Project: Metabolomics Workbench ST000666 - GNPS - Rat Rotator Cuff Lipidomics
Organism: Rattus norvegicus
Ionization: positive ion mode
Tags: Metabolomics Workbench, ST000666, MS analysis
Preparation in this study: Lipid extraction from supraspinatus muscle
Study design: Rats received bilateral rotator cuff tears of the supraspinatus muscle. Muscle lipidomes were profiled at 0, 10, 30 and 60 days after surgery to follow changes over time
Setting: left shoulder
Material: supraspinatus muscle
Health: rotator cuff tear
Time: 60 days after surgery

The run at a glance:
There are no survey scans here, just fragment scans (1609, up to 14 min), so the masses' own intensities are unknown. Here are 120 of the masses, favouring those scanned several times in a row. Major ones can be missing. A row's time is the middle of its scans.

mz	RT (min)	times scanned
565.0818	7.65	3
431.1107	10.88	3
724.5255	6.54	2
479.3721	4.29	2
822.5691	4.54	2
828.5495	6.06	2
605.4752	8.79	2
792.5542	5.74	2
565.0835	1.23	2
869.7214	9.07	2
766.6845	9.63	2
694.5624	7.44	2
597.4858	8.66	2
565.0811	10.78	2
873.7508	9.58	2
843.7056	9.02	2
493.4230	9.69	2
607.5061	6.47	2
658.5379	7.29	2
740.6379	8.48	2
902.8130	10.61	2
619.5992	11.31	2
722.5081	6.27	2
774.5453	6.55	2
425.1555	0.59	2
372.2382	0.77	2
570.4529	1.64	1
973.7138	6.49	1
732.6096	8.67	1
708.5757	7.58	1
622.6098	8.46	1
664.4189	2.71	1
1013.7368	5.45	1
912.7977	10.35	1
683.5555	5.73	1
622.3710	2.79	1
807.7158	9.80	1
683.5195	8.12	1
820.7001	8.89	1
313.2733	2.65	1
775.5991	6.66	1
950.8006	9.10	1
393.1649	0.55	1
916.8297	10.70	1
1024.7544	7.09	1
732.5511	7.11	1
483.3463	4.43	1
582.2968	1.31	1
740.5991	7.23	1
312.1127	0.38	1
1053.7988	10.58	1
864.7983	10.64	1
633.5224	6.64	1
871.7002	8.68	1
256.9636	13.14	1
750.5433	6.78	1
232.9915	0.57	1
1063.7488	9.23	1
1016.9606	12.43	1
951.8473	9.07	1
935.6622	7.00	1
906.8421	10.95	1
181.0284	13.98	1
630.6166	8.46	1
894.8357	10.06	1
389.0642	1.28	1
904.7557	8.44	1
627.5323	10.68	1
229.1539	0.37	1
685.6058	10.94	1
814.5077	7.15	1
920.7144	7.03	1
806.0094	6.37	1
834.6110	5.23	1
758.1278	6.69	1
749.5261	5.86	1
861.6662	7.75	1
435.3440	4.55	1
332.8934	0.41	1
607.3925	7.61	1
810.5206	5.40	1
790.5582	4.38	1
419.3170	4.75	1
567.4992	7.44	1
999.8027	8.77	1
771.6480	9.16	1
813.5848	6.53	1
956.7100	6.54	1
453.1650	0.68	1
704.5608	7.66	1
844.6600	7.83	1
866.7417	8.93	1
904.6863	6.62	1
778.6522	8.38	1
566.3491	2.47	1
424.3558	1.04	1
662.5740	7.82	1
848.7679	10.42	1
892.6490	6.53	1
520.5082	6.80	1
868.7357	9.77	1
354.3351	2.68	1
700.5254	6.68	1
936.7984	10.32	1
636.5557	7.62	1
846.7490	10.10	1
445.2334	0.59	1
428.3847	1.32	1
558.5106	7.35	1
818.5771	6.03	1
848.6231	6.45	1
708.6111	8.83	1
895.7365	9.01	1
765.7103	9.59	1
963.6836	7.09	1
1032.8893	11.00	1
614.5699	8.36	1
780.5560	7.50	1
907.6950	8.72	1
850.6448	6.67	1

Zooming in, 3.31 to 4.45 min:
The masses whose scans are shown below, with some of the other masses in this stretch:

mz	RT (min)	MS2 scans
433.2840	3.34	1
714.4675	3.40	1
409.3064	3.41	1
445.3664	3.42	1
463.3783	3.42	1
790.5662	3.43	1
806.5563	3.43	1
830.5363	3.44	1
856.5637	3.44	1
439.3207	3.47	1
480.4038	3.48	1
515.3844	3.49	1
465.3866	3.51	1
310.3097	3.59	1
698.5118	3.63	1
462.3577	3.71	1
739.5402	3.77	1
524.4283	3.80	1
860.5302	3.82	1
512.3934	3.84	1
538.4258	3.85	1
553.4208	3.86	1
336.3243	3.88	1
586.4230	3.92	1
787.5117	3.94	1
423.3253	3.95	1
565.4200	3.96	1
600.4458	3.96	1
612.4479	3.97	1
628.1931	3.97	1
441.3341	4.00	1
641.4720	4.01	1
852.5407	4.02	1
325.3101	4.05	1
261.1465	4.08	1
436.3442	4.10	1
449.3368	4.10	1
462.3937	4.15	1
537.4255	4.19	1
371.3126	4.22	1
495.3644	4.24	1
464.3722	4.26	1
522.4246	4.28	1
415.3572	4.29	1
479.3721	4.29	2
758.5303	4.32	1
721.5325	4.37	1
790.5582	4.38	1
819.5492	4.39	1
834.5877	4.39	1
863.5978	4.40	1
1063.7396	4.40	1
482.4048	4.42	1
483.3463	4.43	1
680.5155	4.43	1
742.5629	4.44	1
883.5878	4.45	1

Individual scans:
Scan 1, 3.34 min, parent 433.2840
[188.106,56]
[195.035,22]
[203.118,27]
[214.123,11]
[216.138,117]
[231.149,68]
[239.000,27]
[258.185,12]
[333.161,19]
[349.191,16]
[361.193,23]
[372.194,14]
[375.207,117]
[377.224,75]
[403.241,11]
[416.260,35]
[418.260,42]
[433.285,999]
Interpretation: Tentatively CCOc1ccc2c(c1)C(C)=CC(C)(C)N2c1cc(OCC)cc2c1NC(C)(C)C=C2C (C28H36N2O2, [M+H]+). Estimated probability 0.70. Likely class: Quinolines and derivatives.
Ranked candidates for C28H36N2O2 [M+H]+:
- 0.70 CCOc1ccc2c(c1)C(C)=CC(C)(C)N2c1cc(OCC)cc2c1NC(C)(C)C=C2C
- 0.30 something else
Peaks:
- 433.285 = C28H37N2O2+ precursor
- 416.260 = C28H34NO2+ (loss of NH3)
- 403.241 = C26H31N2O2+ (loss of C2H6)
- 377.224 = C24H29N2O2+ (loss of C4H8)
- 375.207 = C24H27N2O2+ (loss of C4H10)
- 361.193 = C23H25N2O2+ (loss of C5H12)
- 349.191 = C22H25N2O2+ (loss of C6H12)
- 333.161 = C21H21N2O2+
- 258.185 = C17H24NO+
- 231.149 = C14H19N2O+
- 216.138 = C14H18NO+
- 214.123 = C14H16NO+
- 203.118 = C12H15N2O+
- 188.106 = C12H14NO+

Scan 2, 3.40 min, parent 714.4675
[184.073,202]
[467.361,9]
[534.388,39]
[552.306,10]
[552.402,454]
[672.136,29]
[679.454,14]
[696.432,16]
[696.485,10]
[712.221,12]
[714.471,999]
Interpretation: A weak lead: PS O-32:4, C38H68NO9P, [M+H]+. Estimated probability 0.51.
Peaks:
- 714.471 = C38H69NO9P+ precursor
- 184.073 = C5H15NO4P+

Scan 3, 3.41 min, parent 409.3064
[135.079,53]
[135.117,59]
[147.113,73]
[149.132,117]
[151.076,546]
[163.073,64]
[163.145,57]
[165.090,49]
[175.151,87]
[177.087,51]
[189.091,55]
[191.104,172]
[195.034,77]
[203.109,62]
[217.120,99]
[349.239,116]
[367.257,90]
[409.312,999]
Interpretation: Low-mass fragments fit 135.117 C10H15+.

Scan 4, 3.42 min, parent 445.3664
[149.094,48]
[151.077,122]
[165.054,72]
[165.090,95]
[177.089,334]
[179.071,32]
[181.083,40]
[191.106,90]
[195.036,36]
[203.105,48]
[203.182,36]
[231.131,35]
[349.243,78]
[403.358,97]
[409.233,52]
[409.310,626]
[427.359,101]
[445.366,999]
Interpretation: Tentative composition C29H49O3+.

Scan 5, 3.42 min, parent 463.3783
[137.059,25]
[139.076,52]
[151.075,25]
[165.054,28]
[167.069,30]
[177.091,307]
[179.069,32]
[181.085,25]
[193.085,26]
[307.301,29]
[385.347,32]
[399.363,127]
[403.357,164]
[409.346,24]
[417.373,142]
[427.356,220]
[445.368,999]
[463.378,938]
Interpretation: The ion is C29H51O4+. Estimated probability 1.00.
Peaks:
- 463.378 = C29H51O4+ precursor
- 445.368 = C29H49O3+ (loss of H2O)
- 427.356 = C29H47O2+ (loss of 2 H2O)
- 417.373 = C28H49O2+ (loss of CH2O2)
- 403.357 = C27H47O2+ (loss of C2H4O2)
- 399.363 = C28H47O+ (loss of CH2O2 + H2O)
- 177.091 = C11H13O2+
- 139.076 = C8H11O2+

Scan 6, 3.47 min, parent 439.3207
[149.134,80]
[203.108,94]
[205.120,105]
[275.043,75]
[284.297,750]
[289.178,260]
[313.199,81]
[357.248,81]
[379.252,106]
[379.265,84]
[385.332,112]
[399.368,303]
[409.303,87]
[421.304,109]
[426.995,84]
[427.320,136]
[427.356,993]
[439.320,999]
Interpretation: Low-mass fragments fit 149.134 C11H17+.

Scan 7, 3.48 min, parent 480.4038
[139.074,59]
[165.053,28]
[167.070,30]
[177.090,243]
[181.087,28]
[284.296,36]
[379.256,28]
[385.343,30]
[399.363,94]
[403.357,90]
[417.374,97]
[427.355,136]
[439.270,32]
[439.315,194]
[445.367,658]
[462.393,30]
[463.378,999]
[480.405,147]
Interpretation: The ion is C29H54NO4+. Estimated probability 1.00.
Peaks:
- 480.405 = C29H54NO4+ precursor
- 463.378 = C29H51O4+ (loss of NH3)
- 445.367 = C29H49O3+ (loss of H2O + NH3)
- 427.355 = C29H47O2+ (loss of 2 H2O + NH3)
- 417.374 = C28H49O2+ (loss of CH5NO2)
- 403.357 = C27H47O2+ (loss of C2H7NO2)
- 399.363 = C28H47O+
- 177.090 = C11H13O2+
- 139.074 = C8H11O2+

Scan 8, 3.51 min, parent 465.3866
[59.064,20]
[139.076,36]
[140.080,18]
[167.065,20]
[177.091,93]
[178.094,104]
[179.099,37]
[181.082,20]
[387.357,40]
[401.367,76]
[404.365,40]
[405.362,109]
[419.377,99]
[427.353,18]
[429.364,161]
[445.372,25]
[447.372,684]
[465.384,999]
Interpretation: Tentative composition C29H51O4+. What was isolated is the M+2 isotope of that ion.

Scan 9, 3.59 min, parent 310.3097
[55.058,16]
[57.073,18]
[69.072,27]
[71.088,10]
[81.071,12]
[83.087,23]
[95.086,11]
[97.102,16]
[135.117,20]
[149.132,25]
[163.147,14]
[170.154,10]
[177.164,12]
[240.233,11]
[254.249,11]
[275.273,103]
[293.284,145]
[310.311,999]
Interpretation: The ion is C20H40NO+. Estimated probability 0.99.
Peaks:
- 310.311 = C20H40NO+ precursor
- 293.284 = C20H37O+ (loss of NH3)
- 275.273 = C20H35+ (loss of H2O + NH3)
- 254.249 = C16H32NO+ (loss of C4H8)
- 240.233 = C15H30NO+ (loss of C5H10)
- 170.154 = C10H20NO+
- 163.147 = C12H19+
- 149.132 = C11H17+
- 135.117 = C10H15+
- 97.102 = C7H13+
- 95.086 = C7H11+
- 81.071 = C6H9+

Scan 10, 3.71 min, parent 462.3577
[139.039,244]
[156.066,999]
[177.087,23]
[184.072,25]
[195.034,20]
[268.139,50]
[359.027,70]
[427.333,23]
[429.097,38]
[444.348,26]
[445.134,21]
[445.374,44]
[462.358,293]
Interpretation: Formula candidates: C28H48NO4+, score 0.86; C25H52NO4S+, score 0.12. The first would be C28H47NO4 as [M+H]+. If C28H48NO4+: peaks explained: 156.066 C7H10NO3+, 139.039 C7H7O3+.

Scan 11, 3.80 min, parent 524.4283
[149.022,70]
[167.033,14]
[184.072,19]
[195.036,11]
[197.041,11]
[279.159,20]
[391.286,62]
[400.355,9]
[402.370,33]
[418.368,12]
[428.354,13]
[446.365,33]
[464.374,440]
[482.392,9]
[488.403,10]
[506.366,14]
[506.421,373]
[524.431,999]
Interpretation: Tentative composition C31H58NO5+. Estimated probability 0.73.
Peaks:
- 524.431 = C31H58NO5+ precursor
- 506.421 = C31H56NO4+ (loss of H2O)
- 464.374 = C28H50NO4+ (loss of C3H8O)
- 446.365 = C28H48NO3+
- 279.159 = C16H23O4+
- 149.022 = C8H5O3+

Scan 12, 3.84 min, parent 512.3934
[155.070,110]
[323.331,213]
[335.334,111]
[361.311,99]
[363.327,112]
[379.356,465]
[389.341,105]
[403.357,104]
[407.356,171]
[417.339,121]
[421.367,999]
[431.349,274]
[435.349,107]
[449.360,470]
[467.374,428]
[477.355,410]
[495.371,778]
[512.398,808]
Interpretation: The ion is C29H54NO6+. Estimated probability 0.94.
Peaks:
- 512.398 = C29H54NO6+ precursor
- 495.371 = C29H51O6+ (loss of NH3)
- 477.355 = C29H49O5+ (loss of H2O + NH3)
- 467.374 = C28H51O5+ (loss of CH3NO)
- 449.360 = C28H49O4+ (loss of CH5NO2)
- 435.349 = C27H47O4+ (loss of C2H7NO2)
- 421.367 = C27H49O3+ (loss of C2H5NO3)
- 417.339 = C27H45O3+
- 403.357 = C27H47O2+
- 389.341 = C26H45O2+
- 379.356 = C25H47O2+
- 363.327 = C24H43O2+
- 361.311 = C24H41O2+
- 335.334 = C23H43O+
- 323.331 = C22H43O+
- 155.070 = C8H11O3+

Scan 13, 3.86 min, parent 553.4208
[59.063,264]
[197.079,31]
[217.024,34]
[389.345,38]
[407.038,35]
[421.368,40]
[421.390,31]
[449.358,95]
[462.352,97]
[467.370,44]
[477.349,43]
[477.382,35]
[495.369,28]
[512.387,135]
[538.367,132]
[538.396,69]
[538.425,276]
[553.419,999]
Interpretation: Tentative composition C31H57N2O6+. Another ion of the same compound would help confirm this.

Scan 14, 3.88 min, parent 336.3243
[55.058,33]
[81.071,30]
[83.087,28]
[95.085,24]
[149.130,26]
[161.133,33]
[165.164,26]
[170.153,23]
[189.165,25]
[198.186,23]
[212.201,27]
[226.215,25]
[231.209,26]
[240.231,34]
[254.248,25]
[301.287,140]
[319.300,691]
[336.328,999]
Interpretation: Tentative composition C22H42NO+. Estimated probability 0.82.
Peaks:
- 336.328 = C22H42NO+ precursor
- 319.300 = C22H39O+ (loss of NH3)
- 301.287 = C22H37+ (loss of H2O + NH3)
- 240.231 = C15H30NO+ (loss of C7H12)
- 161.133 = C12H17+
- 83.087 = C6H11+

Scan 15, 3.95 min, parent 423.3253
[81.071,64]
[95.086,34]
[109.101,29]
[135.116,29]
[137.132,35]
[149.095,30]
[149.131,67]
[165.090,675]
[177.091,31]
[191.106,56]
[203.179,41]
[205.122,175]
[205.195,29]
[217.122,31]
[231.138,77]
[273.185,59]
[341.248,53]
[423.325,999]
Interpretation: The ion is C29H43O2+. Estimated probability 1.00.
Peaks:
- 423.325 = C29H43O2+ precursor
- 341.248 = C23H33O2+ (loss of C6H10)
- 273.185 = C18H25O2+
- 231.138 = C15H19O2+
- 217.122 = C14H17O2+
- 205.195 = C15H25+
- 205.122 = C13H17O2+
- 203.179 = C15H23+
- 191.106 = C12H15O2+
- 177.091 = C11H13O2+
- 165.090 = C10H13O2+
- 149.131 = C11H17+
- 149.095 = C10H13O+
- 137.132 = C10H17+
- 135.116 = C10H15+
- 109.101 = C8H13+
- 95.086 = C7H11+
- 81.071 = C6H9+

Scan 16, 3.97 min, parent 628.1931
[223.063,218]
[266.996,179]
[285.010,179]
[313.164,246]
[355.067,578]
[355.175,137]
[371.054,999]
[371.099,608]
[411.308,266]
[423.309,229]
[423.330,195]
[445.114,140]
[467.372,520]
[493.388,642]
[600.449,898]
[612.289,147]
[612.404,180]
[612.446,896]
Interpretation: Likely siloxane background ion. A better scan would help confirm this. Estimated probability 0.93.

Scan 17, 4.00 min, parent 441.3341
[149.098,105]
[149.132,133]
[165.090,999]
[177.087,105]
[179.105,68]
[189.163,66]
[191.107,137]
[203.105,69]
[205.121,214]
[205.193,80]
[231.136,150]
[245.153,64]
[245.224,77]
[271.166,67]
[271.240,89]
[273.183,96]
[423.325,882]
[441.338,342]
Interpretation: Likely formula C29H44O3 ([M+H]+, ion C29H45O3+). Estimated probability 0.74.
Ranked candidates for C29H44O3 [M+H]+:
- 0.34 Vatiquinone, CC(C)=CCCC(C)=CCCC(C)=CCCC(C)(O)CCC1=C(C)C(=O)C(C)=C(C)C1=O
- 0.06 13'-hydroxy-alpha-tocotrienol, CC(=CCCC(C)=CCCC(C)=CCCC1(C)CCc2c(C)c(O)c(C)c(C)c2O1)CO
- 0.60 something else
Peaks:
- 441.338 = C29H45O3+ precursor
- 423.325 = C29H43O2+ (loss of H2O)
- 273.183 = C18H25O2+
- 271.240 = C20H31+
- 245.153 = C16H21O2+
- 205.121 = C13H17O2+
- 203.105 = C13H15O2+
- 191.107 = C12H15O2+
- 189.163 = C14H21+
- 165.090 = C10H13O2+
- 149.132 = C11H17+

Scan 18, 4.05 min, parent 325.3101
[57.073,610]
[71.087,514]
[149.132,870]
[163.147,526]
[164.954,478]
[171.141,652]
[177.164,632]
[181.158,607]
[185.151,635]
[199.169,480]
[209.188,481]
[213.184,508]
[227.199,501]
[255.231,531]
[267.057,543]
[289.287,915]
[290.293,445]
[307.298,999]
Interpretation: Formula candidates: C21H41O2+, score 0.93. The first would be C21H40O2 as [M+H]+. If C21H41O2+: fragment formulas: 307.298 C21H39O+, 289.287 C21H37+, 255.231 C16H31O2+, 227.199 C14H27O2+, 213.184 C13H25O2+, 199.169 C12H23O2+, 181.158 C12H21O+, 177.164 C13H21+, 163.147 C12H19+, 149.132 C11H17+.

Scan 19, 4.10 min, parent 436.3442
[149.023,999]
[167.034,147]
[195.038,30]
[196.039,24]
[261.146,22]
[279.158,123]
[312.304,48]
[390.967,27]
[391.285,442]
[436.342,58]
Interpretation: Likely formula C26H42O4 ([M+NH4]+, ion C26H46NO4+). Estimated probability 0.93.
Peaks:
- 436.342 = C26H46NO4+ precursor
- 391.285 = C24H39O4+ (loss of C2H7N)
- 279.158 = C16H23O4+
- 167.034 = C8H7O4+
- 149.023 = C8H5O3+

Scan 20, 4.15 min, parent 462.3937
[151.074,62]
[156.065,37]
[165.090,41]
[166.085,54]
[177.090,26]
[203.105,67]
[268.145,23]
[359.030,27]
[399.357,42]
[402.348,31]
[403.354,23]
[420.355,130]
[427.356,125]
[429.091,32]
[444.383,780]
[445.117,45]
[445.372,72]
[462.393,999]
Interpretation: Tentative composition C29H52NO3+. Estimated probability 0.67.
Peaks:
- 462.393 = C29H52NO3+ precursor
- 444.383 = C29H50NO2+ (loss of H2O)
- 427.356 = C29H47O2+ (loss of H2O + NH3)
- 203.105 = C13H15O2+
- 166.085 = C9H12NO2+
- 165.090 = C10H13O2+
- 156.065 = C7H10NO3+

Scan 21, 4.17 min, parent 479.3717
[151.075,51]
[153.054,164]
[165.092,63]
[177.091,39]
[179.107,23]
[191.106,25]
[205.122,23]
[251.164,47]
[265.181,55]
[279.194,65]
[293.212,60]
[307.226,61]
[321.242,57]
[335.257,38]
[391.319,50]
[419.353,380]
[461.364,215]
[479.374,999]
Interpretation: Likely formula C29H50O5 ([M+H]+, ion C29H51O5+). Estimated probability 0.84.
Peaks:
- 479.374 = C29H51O5+ precursor
- 461.364 = C29H49O4+ (loss of H2O)
- 419.353 = C27H47O3+ (loss of C2H4O2)
- 391.319 = C25H43O3+ (loss of C4H8O2)
- 335.257 = C21H35O3+
- 321.242 = C20H33O3+
- 307.226 = C19H31O3+
- 293.212 = C18H29O3+
- 279.194 = C17H27O3+
- 265.181 = C16H25O3+
- 251.164 = C15H23O3+
- 205.122 = C13H17O2+
- 191.106 = C12H15O2+
- 179.107 = C11H15O2+
- 177.091 = C11H13O2+
- 165.092 = C10H13O2+
- 153.054 = C8H9O3+
- 151.075 = C9H11O2+

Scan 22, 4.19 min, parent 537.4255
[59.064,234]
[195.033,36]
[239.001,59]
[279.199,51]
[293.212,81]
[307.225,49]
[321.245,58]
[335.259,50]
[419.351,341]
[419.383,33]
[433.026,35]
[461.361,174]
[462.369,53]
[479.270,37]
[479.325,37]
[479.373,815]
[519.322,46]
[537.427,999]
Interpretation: Formula candidates: C31H57N2O5+, score 0.16.

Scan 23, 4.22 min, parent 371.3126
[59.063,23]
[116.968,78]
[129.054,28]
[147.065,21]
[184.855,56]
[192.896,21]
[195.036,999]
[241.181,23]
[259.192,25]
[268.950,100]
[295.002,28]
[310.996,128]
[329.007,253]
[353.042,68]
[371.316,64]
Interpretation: Tentative composition C22H43O4+. A better scan would help confirm this. Much of the strong signal is not assigned to this ion.

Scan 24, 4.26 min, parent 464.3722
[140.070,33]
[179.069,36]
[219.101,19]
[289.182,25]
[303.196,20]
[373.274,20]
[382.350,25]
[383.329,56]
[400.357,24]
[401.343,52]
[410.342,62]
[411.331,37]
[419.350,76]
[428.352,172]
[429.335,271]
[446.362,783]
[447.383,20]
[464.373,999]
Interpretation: Level 4: C28H50NO4+.
Peaks:
- 464.373 = C28H50NO4+ precursor
- 446.362 = C28H48NO3+ (loss of H2O)
- 429.335 = C28H45O3+ (loss of H2O + NH3)
- 428.352 = C28H46NO2+ (loss of 2 H2O)
- 419.350 = C27H47O3+ (loss of CH3NO)
- 410.342 = C28H44NO+ (loss of 3 H2O)
- 401.343 = C27H45O2+ (loss of CH5NO2)
- 383.329 = C27H43O+
- 179.069 = C10H11O3+
- 140.070 = C7H10NO2+

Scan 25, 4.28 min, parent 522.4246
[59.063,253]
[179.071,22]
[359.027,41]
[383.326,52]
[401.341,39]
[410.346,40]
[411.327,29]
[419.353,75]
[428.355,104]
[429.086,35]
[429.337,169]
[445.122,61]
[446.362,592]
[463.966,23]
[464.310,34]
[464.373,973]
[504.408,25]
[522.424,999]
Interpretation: Formula candidates: C30H56N3O4+, score 0.18.

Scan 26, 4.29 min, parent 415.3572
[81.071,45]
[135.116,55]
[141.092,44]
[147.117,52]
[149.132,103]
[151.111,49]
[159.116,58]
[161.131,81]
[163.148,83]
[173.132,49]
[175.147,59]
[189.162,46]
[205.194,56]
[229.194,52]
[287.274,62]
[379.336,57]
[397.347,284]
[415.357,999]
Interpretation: The ion is C28H47O2+. Estimated probability 0.99.
Peaks:
- 415.357 = C28H47O2+ precursor
- 397.347 = C28H45O+ (loss of H2O)
- 379.336 = C28H43+ (loss of 2 H2O)
- 287.274 = C21H35+
- 229.194 = C17H25+
- 205.194 = C15H25+
- 175.147 = C13H19+
- 173.132 = C13H17+
- 163.148 = C12H19+
- 159.116 = C12H15+
- 151.111 = C10H15O+
- 149.132 = C11H17+
- 147.117 = C11H15+
- 141.092 = C8H13O2+
- 135.116 = C10H15+
- 81.071 = C6H9+

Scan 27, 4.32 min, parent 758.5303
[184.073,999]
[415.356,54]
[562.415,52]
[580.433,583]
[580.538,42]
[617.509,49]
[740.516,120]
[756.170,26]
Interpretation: Tentative composition C41H77NO9P+.
Peaks:
- 617.509 = C39H70O3P+
- 580.433 = C30H63NO7P+
- 415.356 = C28H47O2+
- 184.073 = C5H15NO4P+

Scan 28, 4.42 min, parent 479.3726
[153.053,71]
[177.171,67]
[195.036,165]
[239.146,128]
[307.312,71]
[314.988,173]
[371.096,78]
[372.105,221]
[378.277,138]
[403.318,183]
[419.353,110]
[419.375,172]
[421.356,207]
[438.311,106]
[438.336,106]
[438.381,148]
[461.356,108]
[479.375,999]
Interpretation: Losses from the precursor: C2H4O2 to 419.353.

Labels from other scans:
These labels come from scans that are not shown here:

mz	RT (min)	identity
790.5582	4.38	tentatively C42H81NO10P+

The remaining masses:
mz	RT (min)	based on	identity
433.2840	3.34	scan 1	tentatively CCOc1ccc2c(c1)C(C)=CC(C)(C)N2c1cc(OCC)cc2c1NC(C)(C)C=C2C, C28H36N2O2 [M+H]+, usually a lab contaminant
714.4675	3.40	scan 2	tentatively PS O-32:4, C38H68NO9P [M+H]+
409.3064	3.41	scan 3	unknown
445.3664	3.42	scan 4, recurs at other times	tentatively C29H49O3+ (perhaps background, or a peak's tail)
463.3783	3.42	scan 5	C29H51O4+
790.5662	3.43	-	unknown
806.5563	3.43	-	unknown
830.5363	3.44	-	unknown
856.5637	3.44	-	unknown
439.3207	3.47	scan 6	unknown
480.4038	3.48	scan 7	C29H54NO4+
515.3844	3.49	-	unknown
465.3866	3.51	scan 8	perhaps an isotope peak of C29H51O4+
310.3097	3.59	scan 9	C20H40NO+
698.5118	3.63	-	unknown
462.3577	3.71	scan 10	unknown
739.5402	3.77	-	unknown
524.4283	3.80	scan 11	tentatively C31H58NO5+
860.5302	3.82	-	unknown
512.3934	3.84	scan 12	C29H54NO6+
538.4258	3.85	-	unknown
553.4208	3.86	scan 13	tentatively C31H57N2O6+
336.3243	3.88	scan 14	tentatively C22H42NO+
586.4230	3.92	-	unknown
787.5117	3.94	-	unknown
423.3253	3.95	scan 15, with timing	probably [M+H-H2O]+ of the molecule that gives 441.3341 (C29H44O3)
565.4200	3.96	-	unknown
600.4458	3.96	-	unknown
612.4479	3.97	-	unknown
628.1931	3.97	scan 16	probably a siloxane background ion
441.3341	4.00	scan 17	probably C29H44O3 [M+H]+
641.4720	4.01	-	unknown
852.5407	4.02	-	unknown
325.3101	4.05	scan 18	unknown
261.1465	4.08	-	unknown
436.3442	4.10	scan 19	probably C26H42O4 [M+NH4]+
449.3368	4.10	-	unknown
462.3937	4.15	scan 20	tentatively C29H52NO3+
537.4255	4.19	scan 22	unknown
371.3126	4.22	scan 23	tentatively C22H43O4+ (the spectrum may be mixed)
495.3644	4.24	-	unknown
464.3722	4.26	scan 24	C28H50NO4+
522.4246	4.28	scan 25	unknown
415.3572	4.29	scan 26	C28H47O2+
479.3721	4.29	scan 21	probably C29H50O5 [M+H]+
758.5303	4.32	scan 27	tentatively C41H77NO9P+
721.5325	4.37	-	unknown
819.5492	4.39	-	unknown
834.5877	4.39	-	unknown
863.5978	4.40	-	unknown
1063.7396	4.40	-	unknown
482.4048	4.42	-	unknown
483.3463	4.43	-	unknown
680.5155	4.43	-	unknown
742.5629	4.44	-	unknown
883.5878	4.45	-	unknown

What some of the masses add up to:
- At 4.00 min, 2 masses probably come from one molecule, C29H44O3: 441.3341 [M+H]+ and 423.3253 [M+H-H2O]+.